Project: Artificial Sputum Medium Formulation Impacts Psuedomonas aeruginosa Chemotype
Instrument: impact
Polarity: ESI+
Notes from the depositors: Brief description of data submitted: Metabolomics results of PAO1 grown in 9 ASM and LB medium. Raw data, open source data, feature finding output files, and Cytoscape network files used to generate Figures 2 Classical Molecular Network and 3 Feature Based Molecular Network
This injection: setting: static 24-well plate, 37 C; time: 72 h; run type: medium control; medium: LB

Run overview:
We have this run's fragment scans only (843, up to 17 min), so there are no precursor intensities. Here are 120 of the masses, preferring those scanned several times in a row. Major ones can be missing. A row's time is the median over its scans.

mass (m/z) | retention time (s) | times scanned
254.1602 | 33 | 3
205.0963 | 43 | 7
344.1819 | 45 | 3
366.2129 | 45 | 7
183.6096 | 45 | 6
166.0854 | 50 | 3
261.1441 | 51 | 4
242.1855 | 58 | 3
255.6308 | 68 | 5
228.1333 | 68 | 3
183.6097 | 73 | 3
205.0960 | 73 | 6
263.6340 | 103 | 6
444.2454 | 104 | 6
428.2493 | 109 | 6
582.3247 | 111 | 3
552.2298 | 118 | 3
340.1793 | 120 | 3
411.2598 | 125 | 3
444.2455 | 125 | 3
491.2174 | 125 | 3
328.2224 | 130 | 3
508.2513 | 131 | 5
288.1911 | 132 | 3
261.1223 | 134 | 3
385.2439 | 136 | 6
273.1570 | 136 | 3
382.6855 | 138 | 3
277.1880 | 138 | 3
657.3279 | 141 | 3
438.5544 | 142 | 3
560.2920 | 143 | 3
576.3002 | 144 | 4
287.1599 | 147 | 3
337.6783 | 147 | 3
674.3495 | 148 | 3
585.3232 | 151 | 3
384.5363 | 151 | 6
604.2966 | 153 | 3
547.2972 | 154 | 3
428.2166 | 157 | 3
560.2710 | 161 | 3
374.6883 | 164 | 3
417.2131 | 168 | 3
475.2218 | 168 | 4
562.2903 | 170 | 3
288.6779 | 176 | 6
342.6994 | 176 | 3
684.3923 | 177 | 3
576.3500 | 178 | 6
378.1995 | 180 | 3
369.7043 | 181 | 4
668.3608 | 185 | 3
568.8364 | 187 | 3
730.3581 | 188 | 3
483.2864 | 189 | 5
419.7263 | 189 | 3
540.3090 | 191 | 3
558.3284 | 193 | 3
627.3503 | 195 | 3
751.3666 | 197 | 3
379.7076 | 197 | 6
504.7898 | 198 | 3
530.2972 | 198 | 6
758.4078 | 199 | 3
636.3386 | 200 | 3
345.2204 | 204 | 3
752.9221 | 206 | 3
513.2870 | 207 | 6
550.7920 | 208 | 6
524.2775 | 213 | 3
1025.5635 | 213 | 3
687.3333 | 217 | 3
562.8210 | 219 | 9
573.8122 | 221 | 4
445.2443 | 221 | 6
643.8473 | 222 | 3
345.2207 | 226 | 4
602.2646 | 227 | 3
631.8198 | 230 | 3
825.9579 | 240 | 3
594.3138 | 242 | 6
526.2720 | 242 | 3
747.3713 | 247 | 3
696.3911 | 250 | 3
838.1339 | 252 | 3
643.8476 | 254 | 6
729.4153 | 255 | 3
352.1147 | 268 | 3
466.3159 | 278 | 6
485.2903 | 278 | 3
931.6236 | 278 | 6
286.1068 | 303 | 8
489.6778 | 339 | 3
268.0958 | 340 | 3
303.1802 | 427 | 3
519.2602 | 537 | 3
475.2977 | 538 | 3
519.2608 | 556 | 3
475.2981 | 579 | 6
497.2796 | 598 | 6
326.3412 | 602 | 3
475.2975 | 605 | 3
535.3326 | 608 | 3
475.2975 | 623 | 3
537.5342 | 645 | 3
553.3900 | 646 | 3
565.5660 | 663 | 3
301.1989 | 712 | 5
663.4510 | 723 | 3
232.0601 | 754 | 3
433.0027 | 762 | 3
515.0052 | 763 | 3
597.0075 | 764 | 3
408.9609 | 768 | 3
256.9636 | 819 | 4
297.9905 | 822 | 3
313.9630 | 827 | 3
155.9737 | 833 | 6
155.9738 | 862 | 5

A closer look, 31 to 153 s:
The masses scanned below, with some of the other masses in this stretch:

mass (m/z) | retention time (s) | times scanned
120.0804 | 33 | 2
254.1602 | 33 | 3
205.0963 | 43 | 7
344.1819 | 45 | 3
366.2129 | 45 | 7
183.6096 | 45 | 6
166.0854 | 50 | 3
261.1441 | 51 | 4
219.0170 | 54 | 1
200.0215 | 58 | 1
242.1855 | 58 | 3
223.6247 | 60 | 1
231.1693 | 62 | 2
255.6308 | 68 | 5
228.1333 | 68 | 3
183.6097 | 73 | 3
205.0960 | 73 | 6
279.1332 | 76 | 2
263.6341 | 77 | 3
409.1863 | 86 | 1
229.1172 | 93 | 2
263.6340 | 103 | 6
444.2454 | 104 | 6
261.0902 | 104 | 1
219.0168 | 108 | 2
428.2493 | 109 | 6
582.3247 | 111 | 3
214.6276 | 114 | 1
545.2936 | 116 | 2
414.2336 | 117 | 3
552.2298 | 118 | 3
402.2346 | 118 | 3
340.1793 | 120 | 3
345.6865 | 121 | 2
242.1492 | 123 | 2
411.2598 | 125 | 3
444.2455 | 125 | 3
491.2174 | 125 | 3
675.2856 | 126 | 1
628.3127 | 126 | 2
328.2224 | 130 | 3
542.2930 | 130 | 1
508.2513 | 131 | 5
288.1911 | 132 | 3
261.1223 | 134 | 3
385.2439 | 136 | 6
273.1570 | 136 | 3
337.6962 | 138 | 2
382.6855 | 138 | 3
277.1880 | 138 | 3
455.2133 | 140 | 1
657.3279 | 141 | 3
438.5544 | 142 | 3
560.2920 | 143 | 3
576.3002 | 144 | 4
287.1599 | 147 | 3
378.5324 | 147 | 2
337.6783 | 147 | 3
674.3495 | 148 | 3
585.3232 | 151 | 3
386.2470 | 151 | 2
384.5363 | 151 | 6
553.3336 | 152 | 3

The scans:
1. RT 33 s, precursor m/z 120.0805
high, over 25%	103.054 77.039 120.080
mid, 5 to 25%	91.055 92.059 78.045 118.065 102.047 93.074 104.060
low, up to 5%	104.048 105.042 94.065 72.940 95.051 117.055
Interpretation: The ion is C8H10N+. (p = 1.00).
Fragment ions: 77.039: C6H5+; 91.055: C7H7+; 94.065: C6H8N+; 103.054: C8H7+; 120.080: precursor

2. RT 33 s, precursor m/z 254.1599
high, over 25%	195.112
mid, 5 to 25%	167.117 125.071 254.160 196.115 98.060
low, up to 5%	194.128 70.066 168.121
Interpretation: [M+H]+ of C11H19N5O2; a weak lead is Verpacamide A, NC(N)=NCCCC1NC(=O)C2CCCN2C1=O or something close to it. (p = 0.59).
Fragment ions: 98.060: C5H8NO+; 125.071: C6H9N2O+; 167.117: C9H15N2O+; 194.128: C10H16N3O+; 195.112: C10H15N2O2+; 254.160: precursor

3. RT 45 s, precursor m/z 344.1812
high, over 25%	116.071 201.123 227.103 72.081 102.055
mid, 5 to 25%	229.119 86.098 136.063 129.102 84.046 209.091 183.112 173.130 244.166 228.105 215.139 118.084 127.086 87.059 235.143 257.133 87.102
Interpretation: [M+H]+ of C15H25N3O6; a weak lead is Glu-Val-Pro, CC(C)C(NC(=O)C(N)CCC(=O)O)C(=O)N1CCCC1C(=O)O or something close to it. (p = 0.53). Likely class: Carboxylic acids and derivatives.
Fragment ions: 72.081: C4H10N+; 102.055: C4H8NO2+; 116.071: C5H10NO2+; 127.086: C6H11N2O+; 129.102: C6H13N2O+; 183.112: C9H15N2O2+; 201.123: C9H17N2O3+; 209.091: C10H13N2O3+; 215.139: C10H19N2O3+; 227.103: C10H15N2O4+; 229.119: C10H17N2O4+; 235.143: C13H19N2O2+

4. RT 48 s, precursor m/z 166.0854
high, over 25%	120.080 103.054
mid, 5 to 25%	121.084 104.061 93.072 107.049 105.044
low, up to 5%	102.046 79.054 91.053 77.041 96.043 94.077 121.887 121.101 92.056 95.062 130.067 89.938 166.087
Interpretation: [M+H]+, C9H11NO2, NC(Cc1ccccc1)C(=O)O, Phenylalanine [level 2].
Fragment ions: 79.054: C6H7+ (piece *c1ccccc1); 91.053: C7H7+ benzyl/tropylium; 103.054: C8H7+; 107.049: C7H7O+; 120.080: C8H10N+ phenylalanine immonium; 166.087: precursor

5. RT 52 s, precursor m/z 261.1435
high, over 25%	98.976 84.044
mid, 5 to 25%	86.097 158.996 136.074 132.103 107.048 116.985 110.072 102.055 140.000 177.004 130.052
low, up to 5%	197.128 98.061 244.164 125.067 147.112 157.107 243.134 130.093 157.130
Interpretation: Best ion formula, uncertain: C11H21N2O5+. Much of the strong signal is not assigned to this ion.

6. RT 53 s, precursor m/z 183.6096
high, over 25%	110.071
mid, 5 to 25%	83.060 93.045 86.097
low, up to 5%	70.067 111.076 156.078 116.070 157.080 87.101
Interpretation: No formula scored well. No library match.

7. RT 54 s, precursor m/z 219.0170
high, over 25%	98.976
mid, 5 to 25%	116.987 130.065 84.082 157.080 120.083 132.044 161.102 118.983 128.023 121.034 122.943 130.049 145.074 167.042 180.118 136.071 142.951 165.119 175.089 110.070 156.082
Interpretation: Reads as inorganic or metal-containing ion. A better scan would help confirm this. (p = 0.78)

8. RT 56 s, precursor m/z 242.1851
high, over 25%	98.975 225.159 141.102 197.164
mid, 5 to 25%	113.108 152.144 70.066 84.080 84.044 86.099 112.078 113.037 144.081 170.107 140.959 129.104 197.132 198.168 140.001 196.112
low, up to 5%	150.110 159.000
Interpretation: Mass differences fit NH3 to 225.159, CH3NO to 197.164. Small ions: 84.080 C5H10N+, 84.044 C4H6NO+. No formula scored well. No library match.

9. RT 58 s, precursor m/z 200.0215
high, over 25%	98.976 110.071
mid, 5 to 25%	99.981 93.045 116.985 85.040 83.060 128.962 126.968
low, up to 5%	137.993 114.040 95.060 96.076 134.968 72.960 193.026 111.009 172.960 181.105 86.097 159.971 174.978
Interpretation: Reads as inorganic or metal-containing ion. (p = 0.80)

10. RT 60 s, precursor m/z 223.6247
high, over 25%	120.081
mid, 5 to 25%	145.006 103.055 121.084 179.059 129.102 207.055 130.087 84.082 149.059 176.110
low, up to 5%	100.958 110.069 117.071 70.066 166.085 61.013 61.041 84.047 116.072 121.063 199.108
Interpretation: No formula scored well. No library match.

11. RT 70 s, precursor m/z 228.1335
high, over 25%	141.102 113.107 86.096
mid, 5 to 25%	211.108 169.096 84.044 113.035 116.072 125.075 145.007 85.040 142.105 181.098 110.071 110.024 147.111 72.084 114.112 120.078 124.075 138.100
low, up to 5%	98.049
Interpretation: Ion C10H18N3O3+, likely [M+H]+ of C10H17N3O3; structure open. (p = 0.95). Likely class: Carboxylic acids and derivatives.
Fragment ions: 84.044: C4H6NO+; 85.040: C3H5N2O+; 86.096: C5H12N+; 110.024: C5H4NO2+; 110.071: C5H8N3+; 113.035: C4H5N2O2+; 113.107: C6H13N2+; 116.072: C5H10NO2+; 124.075: C7H10NO+; 141.102: C7H13N2O+; 169.096: C8H13N2O2+; 181.098: C9H13N2O2+; 211.108: C10H15N2O3+
Structure candidates for C10H17N3O3 [M+H]+, most likely first: 0.13 CC(C)CC1NC(=O)C(CC(N)=O)NC1=O; 0.13 Cordycedipeptide A, CCC(C)C1NC(=O)C(CC(N)=O)NC1=O; 0.74 other

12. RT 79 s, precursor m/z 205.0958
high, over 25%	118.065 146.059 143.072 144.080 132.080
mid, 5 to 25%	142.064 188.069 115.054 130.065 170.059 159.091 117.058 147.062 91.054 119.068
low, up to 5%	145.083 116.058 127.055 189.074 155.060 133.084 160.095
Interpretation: Level 2: Tryptophan | C11H12N2O2 | [M+H]+ | NC(Cc1c[nH]c2ccccc12)C(=O)O.
Fragment ions: 91.054: C7H7+; 115.054: C9H7+; 118.065: C8H8N+ (piece *c1c[nH]c2ccccc12); 127.055: C10H7+; 130.065: C9H8N+ indolylmethyl (quinolinium); 132.080: C9H10N+ (piece *Cc1c[nH]c2ccccc12); 142.064: C10H8N+; 144.080: C10H10N+; 146.059: C9H8NO+; 159.091: C10H11N2+ tryptophan immonium; 170.059: C11H8NO+; 188.069: C11H10NO2+

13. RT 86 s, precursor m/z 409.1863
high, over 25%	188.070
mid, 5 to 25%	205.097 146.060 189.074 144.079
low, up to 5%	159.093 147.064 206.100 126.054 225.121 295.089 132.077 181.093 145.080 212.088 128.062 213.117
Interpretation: The ion is C22H25N4O4+. (p = 0.99).
Fragment ions: 144.079: C10H10N+; 146.060: C9H8NO+; 188.070: C11H10NO2+; 205.097: C11H13N2O2+

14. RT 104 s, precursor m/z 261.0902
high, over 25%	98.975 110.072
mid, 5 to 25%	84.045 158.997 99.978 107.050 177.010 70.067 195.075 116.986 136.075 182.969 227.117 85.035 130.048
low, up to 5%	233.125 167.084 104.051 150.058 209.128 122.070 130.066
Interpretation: Best ion formula, uncertain: C10H17N2O4S+. This spectrum alone may not be enough to confirm it. (p = 0.51).
Fragment ions: 84.045: C4H6NO+; 98.975: H3O4S+; 104.051: C4H10NS+; 107.050: C7H7O+; 130.048: C5H8NO3+; 136.075: C8H10NO+; 150.058: C5H12NO2S+; 195.075: C9H11N2O3+

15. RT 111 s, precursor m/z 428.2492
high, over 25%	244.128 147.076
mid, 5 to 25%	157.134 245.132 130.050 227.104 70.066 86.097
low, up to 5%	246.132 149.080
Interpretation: Ion C19H34N5O6+, likely [M+H]+ of C19H33N5O6; structure open. (p = 0.98).
Fragment ions: 70.066: C4H8N+; 86.097: C5H12N+; 130.050: C5H8NO3+; 147.076: C5H11N2O3+; 157.134: C8H17N2O+; 227.104: C10H15N2O4+; 244.128: C10H18N3O4+
Structure candidates for C19H33N5O6 [M+H]+, most likely first: 0.10 CCC(C)C(NC(=O)C(C)N)C(=O)N1CCCC1C(=O)NC(CCC(N)=O)C(=O)O (in silico); 0.07 CC(C)CC(NC(=O)C(C)N)C(=O)N1CCCC1C(=O)NC(CCC(N)=O)C(=O)O (in silico); 0.83 other

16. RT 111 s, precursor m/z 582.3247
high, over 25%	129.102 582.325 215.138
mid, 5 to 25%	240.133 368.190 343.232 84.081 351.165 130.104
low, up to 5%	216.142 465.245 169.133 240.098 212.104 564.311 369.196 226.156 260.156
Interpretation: Ion C26H44N7O8+, likely [M+H]+ of C26H43N7O8; structure open. (p = 0.93). Likely class: Polypeptides.
Fragment ions: 84.081: C5H10N+; 129.102: C6H13N2O+; 215.138: C10H19N2O3+; 240.133: C11H18N3O3+; 343.232: C16H31N4O4+; 351.165: C16H23N4O5+; 582.325: precursor
Structure candidates for C26H43N7O8 [M+H]+, most likely first: 0.10 CC(C)C(NC(=O)C1CCCN1C(=O)C(CCCCN)NC(=O)C(CCC(N)=O)NC(=O)C1CCC(=O)N1)C(=O)O (in silico); 0.90 other

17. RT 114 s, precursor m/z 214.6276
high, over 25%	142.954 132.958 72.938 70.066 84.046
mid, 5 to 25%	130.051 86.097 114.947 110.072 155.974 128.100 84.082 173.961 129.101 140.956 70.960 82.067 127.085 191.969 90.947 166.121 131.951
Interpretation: No formula scored well. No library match.

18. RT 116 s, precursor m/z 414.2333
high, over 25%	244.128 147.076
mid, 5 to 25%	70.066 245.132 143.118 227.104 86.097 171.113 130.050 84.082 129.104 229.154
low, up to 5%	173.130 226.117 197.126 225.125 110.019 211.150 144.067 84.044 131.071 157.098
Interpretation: Ion C18H32N5O6+, likely [M+H]+ of C18H31N5O6; structure open. (p = 0.94).
Fragment ions: 70.066: C4H8N+; 84.082: C5H10N+; 86.097: C5H12N+; 130.050: C5H8NO3+; 143.118: C7H15N2O+; 147.076: C5H11N2O3+; 171.113: C8H15N2O2+; 226.117: C10H16N3O3+; 227.104: C10H15N2O4+; 229.154: C11H21N2O3+; 244.128: C10H18N3O4+
Structure candidates for C18H31N5O6 [M+H]+, most likely first: 0.06 CC(C)CC(NC(=O)CN)C(=O)N1CCCC1C(=O)NC(CCC(N)=O)C(=O)O (in silico); 0.05 CCC(C)C(NC(=O)CN)C(=O)N1CCCC1C(=O)NC(CCC(N)=O)C(=O)O (in silico); 0.89 other

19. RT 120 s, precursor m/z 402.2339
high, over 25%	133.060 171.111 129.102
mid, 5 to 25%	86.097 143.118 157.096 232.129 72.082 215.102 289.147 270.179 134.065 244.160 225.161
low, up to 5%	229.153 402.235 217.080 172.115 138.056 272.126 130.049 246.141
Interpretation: Ion C17H32N5O6+, likely [M+H]+ of C17H31N5O6; structure open. (p = 0.97). Likely class: Polypeptides.
Fragment ions: 72.082: C4H10N+; 86.097: C5H12N+; 129.102: C6H13N2O+; 133.060: C4H9N2O3+; 143.118: C7H15N2O+; 157.096: C7H13N2O2+; 171.111: C8H15N2O2+; 215.102: C9H15N2O4+; 225.161: C12H21N2O2+; 229.153: C11H21N2O3+; 232.129: C9H18N3O4+; 270.179: C13H24N3O3+; 402.235: precursor
Structure candidates for C17H31N5O6 [M+H]+, most likely first: 0.07 CC(C)CC(N)C(=O)NCC(=O)NC(C(=O)NC(CC(N)=O)C(=O)O)C(C)C (in silico); 0.06 CCC(C)C(N)C(=O)NCC(=O)NC(C(=O)NC(CC(N)=O)C(=O)O)C(C)C (in silico); 0.87 other

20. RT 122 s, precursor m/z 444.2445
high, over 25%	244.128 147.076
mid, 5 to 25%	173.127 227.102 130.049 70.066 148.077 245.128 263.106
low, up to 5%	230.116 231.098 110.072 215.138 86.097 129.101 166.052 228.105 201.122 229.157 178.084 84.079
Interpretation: Ion C19H34N5O7+, likely [M+H]+ of C19H33N5O7; structure open. (p = 0.97).
Fragment ions: 70.066: C4H8N+; 110.072: C5H8N3+; 130.049: C5H8NO3+; 147.076: C5H11N2O3+; 173.127: C8H17N2O2+; 215.138: C10H19N2O3+; 227.102: C10H15N2O4+; 230.116: C14H16NO2+; 231.098: C9H15N2O5+; 244.128: C10H18N3O4+
Structure candidates for C19H33N5O7 [M+H]+, most likely first: 0.13 CCC(C)C(NC(=O)C(N)CO)C(=O)N1CCCC1C(=O)NC(CCC(N)=O)C(=O)O (in silico); 0.06 CC(C)CC(NC(=O)C(N)CO)C(=O)N1CCCC1C(=O)NC(CCC(N)=O)C(=O)O (in silico); 0.81 other

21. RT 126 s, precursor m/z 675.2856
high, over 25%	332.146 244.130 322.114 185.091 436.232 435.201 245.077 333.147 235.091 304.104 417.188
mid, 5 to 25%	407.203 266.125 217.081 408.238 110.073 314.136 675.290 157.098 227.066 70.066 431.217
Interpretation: Ion C27H43N6O14+, likely [M+H]+ of C27H42N6O14; structure open. A better scan would help confirm this. (p = 0.84).
Fragment ions: 70.066: C4H8N+; 157.098: C7H13N2O2+; 185.091: C8H13N2O3+; 235.091: C8H15N2O6+; 244.130: C10H18N3O4+; 332.146: C13H22N3O7+; 408.238: C22H34NO6+

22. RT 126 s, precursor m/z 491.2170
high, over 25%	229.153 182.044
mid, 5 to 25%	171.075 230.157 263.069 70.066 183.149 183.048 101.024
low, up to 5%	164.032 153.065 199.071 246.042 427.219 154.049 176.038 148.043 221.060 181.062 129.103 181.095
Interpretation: Ion C20H35N4O8S+, likely [M+H]+ of C20H34N4O8S; structure open. (p = 0.98). Likely class: Polypeptides.
Fragment ions: 70.066: C4H8N+; 101.024: C4H5O3+; 153.065: C7H9N2O2+; 171.075: C7H11N2O3+; 182.044: C8H8NO4+; 183.149: C10H19N2O+; 199.071: C8H11N2O4+; 229.153: C11H21N2O3+; 246.042: C9H12NO5S+

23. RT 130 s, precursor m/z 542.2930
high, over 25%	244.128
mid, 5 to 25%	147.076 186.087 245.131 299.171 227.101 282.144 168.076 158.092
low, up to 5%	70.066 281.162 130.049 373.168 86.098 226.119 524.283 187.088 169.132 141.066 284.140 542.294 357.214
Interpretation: Ion C23H40N7O8+, likely [M+H]+ of C23H39N7O8; structure open. (p = 0.97).
Fragment ions: 70.066: C4H8N+; 130.049: C5H8NO3+; 147.076: C5H11N2O3+; 158.092: C6H12N3O2+; 168.076: C7H10N3O2+; 186.087: C7H12N3O3+; 542.294: precursor

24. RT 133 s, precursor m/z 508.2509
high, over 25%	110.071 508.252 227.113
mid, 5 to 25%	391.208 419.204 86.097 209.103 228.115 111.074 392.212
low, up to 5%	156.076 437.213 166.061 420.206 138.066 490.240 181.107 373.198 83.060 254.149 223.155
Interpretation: Ion C22H34N7O7+, likely [M+H]+ of C22H33N7O7; structure open. (p = 0.94). Likely class: Polypeptides.
Fragment ions: 86.097: C5H12N+; 110.071: C5H8N3+; 156.076: C6H10N3O2+; 166.061: C7H8N3O2+; 209.103: C9H13N4O2+; 391.208: C18H27N6O4+; 419.204: C19H27N6O5+; 437.213: C19H29N6O6+; 508.252: precursor
Structure candidates for C22H33N7O7 [M+H]+, most likely first: 0.21 CCC(C)C(NC(=O)CNC(=O)C1CCC(=O)N1)C(=O)NC(Cc1cnc[nH]1)C(=O)NC(C)C(=O)O (in silico); 0.79 other

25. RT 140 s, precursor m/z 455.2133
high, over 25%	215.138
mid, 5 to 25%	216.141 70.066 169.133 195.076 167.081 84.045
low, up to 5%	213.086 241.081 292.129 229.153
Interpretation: The ion is C20H31N4O8+. (p = 0.99). Likely class: Polypeptides.
Fragment ions: 70.066: C4H8N+; 84.045: C4H6NO+; 167.081: C8H11N2O2+; 169.133: C9H17N2O+; 195.076: C9H11N2O3+; 213.086: C9H13N2O4+; 215.138: C10H19N2O3+

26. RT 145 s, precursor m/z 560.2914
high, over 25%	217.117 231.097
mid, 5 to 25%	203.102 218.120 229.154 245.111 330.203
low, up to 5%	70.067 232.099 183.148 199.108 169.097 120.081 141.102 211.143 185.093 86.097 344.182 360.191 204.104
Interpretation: Ion C24H42N5O10+, likely [M+H]+ of C24H41N5O10; structure open. (p = 0.98). Likely class: Polypeptides.
Fragment ions: 203.102: C8H15N2O4+; 217.117: C9H17N2O4+; 229.154: C11H21N2O3+; 231.097: C9H15N2O5+; 330.203: C15H28N3O5+
Structure candidates for C24H41N5O10 [M+H]+, most likely first: 0.12 CCC(C)C(NC(=O)C(CCC(=O)O)NC(=O)C(N)C(C)O)C(=O)N1CCCC1C(=O)NC(C(=O)O)C(C)O (in silico); 0.07 CC(C)CC(NC(=O)C(CCC(=O)O)NC(=O)C(N)C(C)O)C(=O)N1CCCC1C(=O)NC(C(=O)O)C(C)O (in silico); 0.81 other

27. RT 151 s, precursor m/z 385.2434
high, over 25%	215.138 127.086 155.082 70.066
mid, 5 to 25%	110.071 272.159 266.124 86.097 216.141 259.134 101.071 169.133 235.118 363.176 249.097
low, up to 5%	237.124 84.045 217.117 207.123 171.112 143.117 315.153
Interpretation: Ion C18H33N4O5+, likely [M+H]+ of C18H32N4O5; structure open. (p = 0.99).
Fragment ions: 70.066: C4H8N+; 84.045: C4H6NO+; 86.097: C5H12N+; 101.071: C4H9N2O+; 110.071: C5H8N3+; 127.086: C6H11N2O+; 155.082: C7H11N2O2+; 169.133: C9H17N2O+; 215.138: C10H19N2O3+; 217.117: C9H17N2O4+; 237.124: C12H17N2O3+; 272.159: C12H22N3O4+
Structure candidates for C18H32N4O5 [M+H]+, most likely first: 0.08 CC(C)CC(N)C(=O)NCC(=O)N1CCCC1C(=O)NC(C(=O)O)C(C)C (in silico); 0.05 CCC(C)C(N)C(=O)NCC(=O)N1CCCC1C(=O)NC(C(=O)O)C(C)C (in silico); 0.87 other

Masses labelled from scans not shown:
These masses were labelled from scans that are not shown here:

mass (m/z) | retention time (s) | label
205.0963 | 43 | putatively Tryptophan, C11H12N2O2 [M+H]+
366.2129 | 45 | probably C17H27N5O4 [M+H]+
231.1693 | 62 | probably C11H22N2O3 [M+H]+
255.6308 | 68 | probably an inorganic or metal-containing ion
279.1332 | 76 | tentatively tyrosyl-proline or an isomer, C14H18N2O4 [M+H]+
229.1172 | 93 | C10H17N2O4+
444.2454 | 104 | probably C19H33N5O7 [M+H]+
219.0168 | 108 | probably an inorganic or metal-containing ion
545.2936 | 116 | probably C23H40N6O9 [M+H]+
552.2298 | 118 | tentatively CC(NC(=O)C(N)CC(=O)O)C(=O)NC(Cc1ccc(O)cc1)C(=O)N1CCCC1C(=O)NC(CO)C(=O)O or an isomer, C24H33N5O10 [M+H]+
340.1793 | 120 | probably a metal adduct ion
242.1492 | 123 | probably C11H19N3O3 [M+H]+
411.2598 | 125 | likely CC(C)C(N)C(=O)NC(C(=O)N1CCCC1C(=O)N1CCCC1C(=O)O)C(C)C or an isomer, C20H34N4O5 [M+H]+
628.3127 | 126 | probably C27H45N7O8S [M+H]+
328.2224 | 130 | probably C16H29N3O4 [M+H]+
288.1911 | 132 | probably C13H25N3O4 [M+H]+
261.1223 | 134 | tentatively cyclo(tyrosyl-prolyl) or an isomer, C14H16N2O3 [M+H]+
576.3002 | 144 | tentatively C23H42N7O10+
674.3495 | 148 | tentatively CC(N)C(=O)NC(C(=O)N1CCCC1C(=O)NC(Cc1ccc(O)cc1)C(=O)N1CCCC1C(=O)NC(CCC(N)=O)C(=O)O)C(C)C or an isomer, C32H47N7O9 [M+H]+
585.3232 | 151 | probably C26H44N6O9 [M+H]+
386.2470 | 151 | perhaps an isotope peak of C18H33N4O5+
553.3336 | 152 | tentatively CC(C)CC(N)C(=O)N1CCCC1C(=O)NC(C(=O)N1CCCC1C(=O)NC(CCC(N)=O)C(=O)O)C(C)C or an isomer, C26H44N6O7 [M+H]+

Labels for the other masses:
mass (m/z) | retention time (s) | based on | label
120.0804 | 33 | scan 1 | C8H10N+
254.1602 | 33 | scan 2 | tentatively Verpacamide A or an isomer, C11H19N5O2 [M+H]+
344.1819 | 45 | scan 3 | tentatively Glu-Val-Pro or an isomer, C15H25N3O6 [M+H]+
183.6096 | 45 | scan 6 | no label
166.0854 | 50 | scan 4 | putatively Phenylalanine, C9H11NO2 [M+H]+
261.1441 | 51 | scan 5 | tentatively C11H21N2O5+ (the spectrum may be mixed)
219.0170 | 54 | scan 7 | probably an inorganic or metal-containing ion
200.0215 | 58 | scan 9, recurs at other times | probably an inorganic or metal-containing ion (perhaps background, or a peak's tail)
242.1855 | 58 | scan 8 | no label
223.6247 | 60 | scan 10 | no label
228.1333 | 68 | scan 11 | probably C10H17N3O3 [M+H]+
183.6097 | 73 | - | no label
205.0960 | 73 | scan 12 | putatively Tryptophan, C11H12N2O2 [M+H]+
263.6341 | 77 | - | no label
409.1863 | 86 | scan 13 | C22H25N4O4+
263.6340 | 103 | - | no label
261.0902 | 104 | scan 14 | tentatively C10H17N2O4S+
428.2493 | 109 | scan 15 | probably C19H33N5O6 [M+H]+
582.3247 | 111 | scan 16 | probably C26H43N7O8 [M+H]+
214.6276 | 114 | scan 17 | no label
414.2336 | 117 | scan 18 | probably C18H31N5O6 [M+H]+
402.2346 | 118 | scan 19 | probably C17H31N5O6 [M+H]+
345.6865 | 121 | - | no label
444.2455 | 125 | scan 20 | probably C19H33N5O7 [M+H]+
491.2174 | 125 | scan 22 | probably C20H34N4O8S [M+H]+
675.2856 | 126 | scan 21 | probably C27H42N6O14 [M+H]+
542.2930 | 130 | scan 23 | probably C23H39N7O8 [M+H]+
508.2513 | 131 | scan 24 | probably C22H33N7O7 [M+H]+
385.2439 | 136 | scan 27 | probably C18H32N4O5 [M+H]+
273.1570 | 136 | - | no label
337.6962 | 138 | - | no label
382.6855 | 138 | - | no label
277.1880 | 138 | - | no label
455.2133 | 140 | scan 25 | C20H31N4O8+
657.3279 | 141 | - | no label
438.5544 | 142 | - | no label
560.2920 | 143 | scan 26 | probably C24H41N5O10 [M+H]+
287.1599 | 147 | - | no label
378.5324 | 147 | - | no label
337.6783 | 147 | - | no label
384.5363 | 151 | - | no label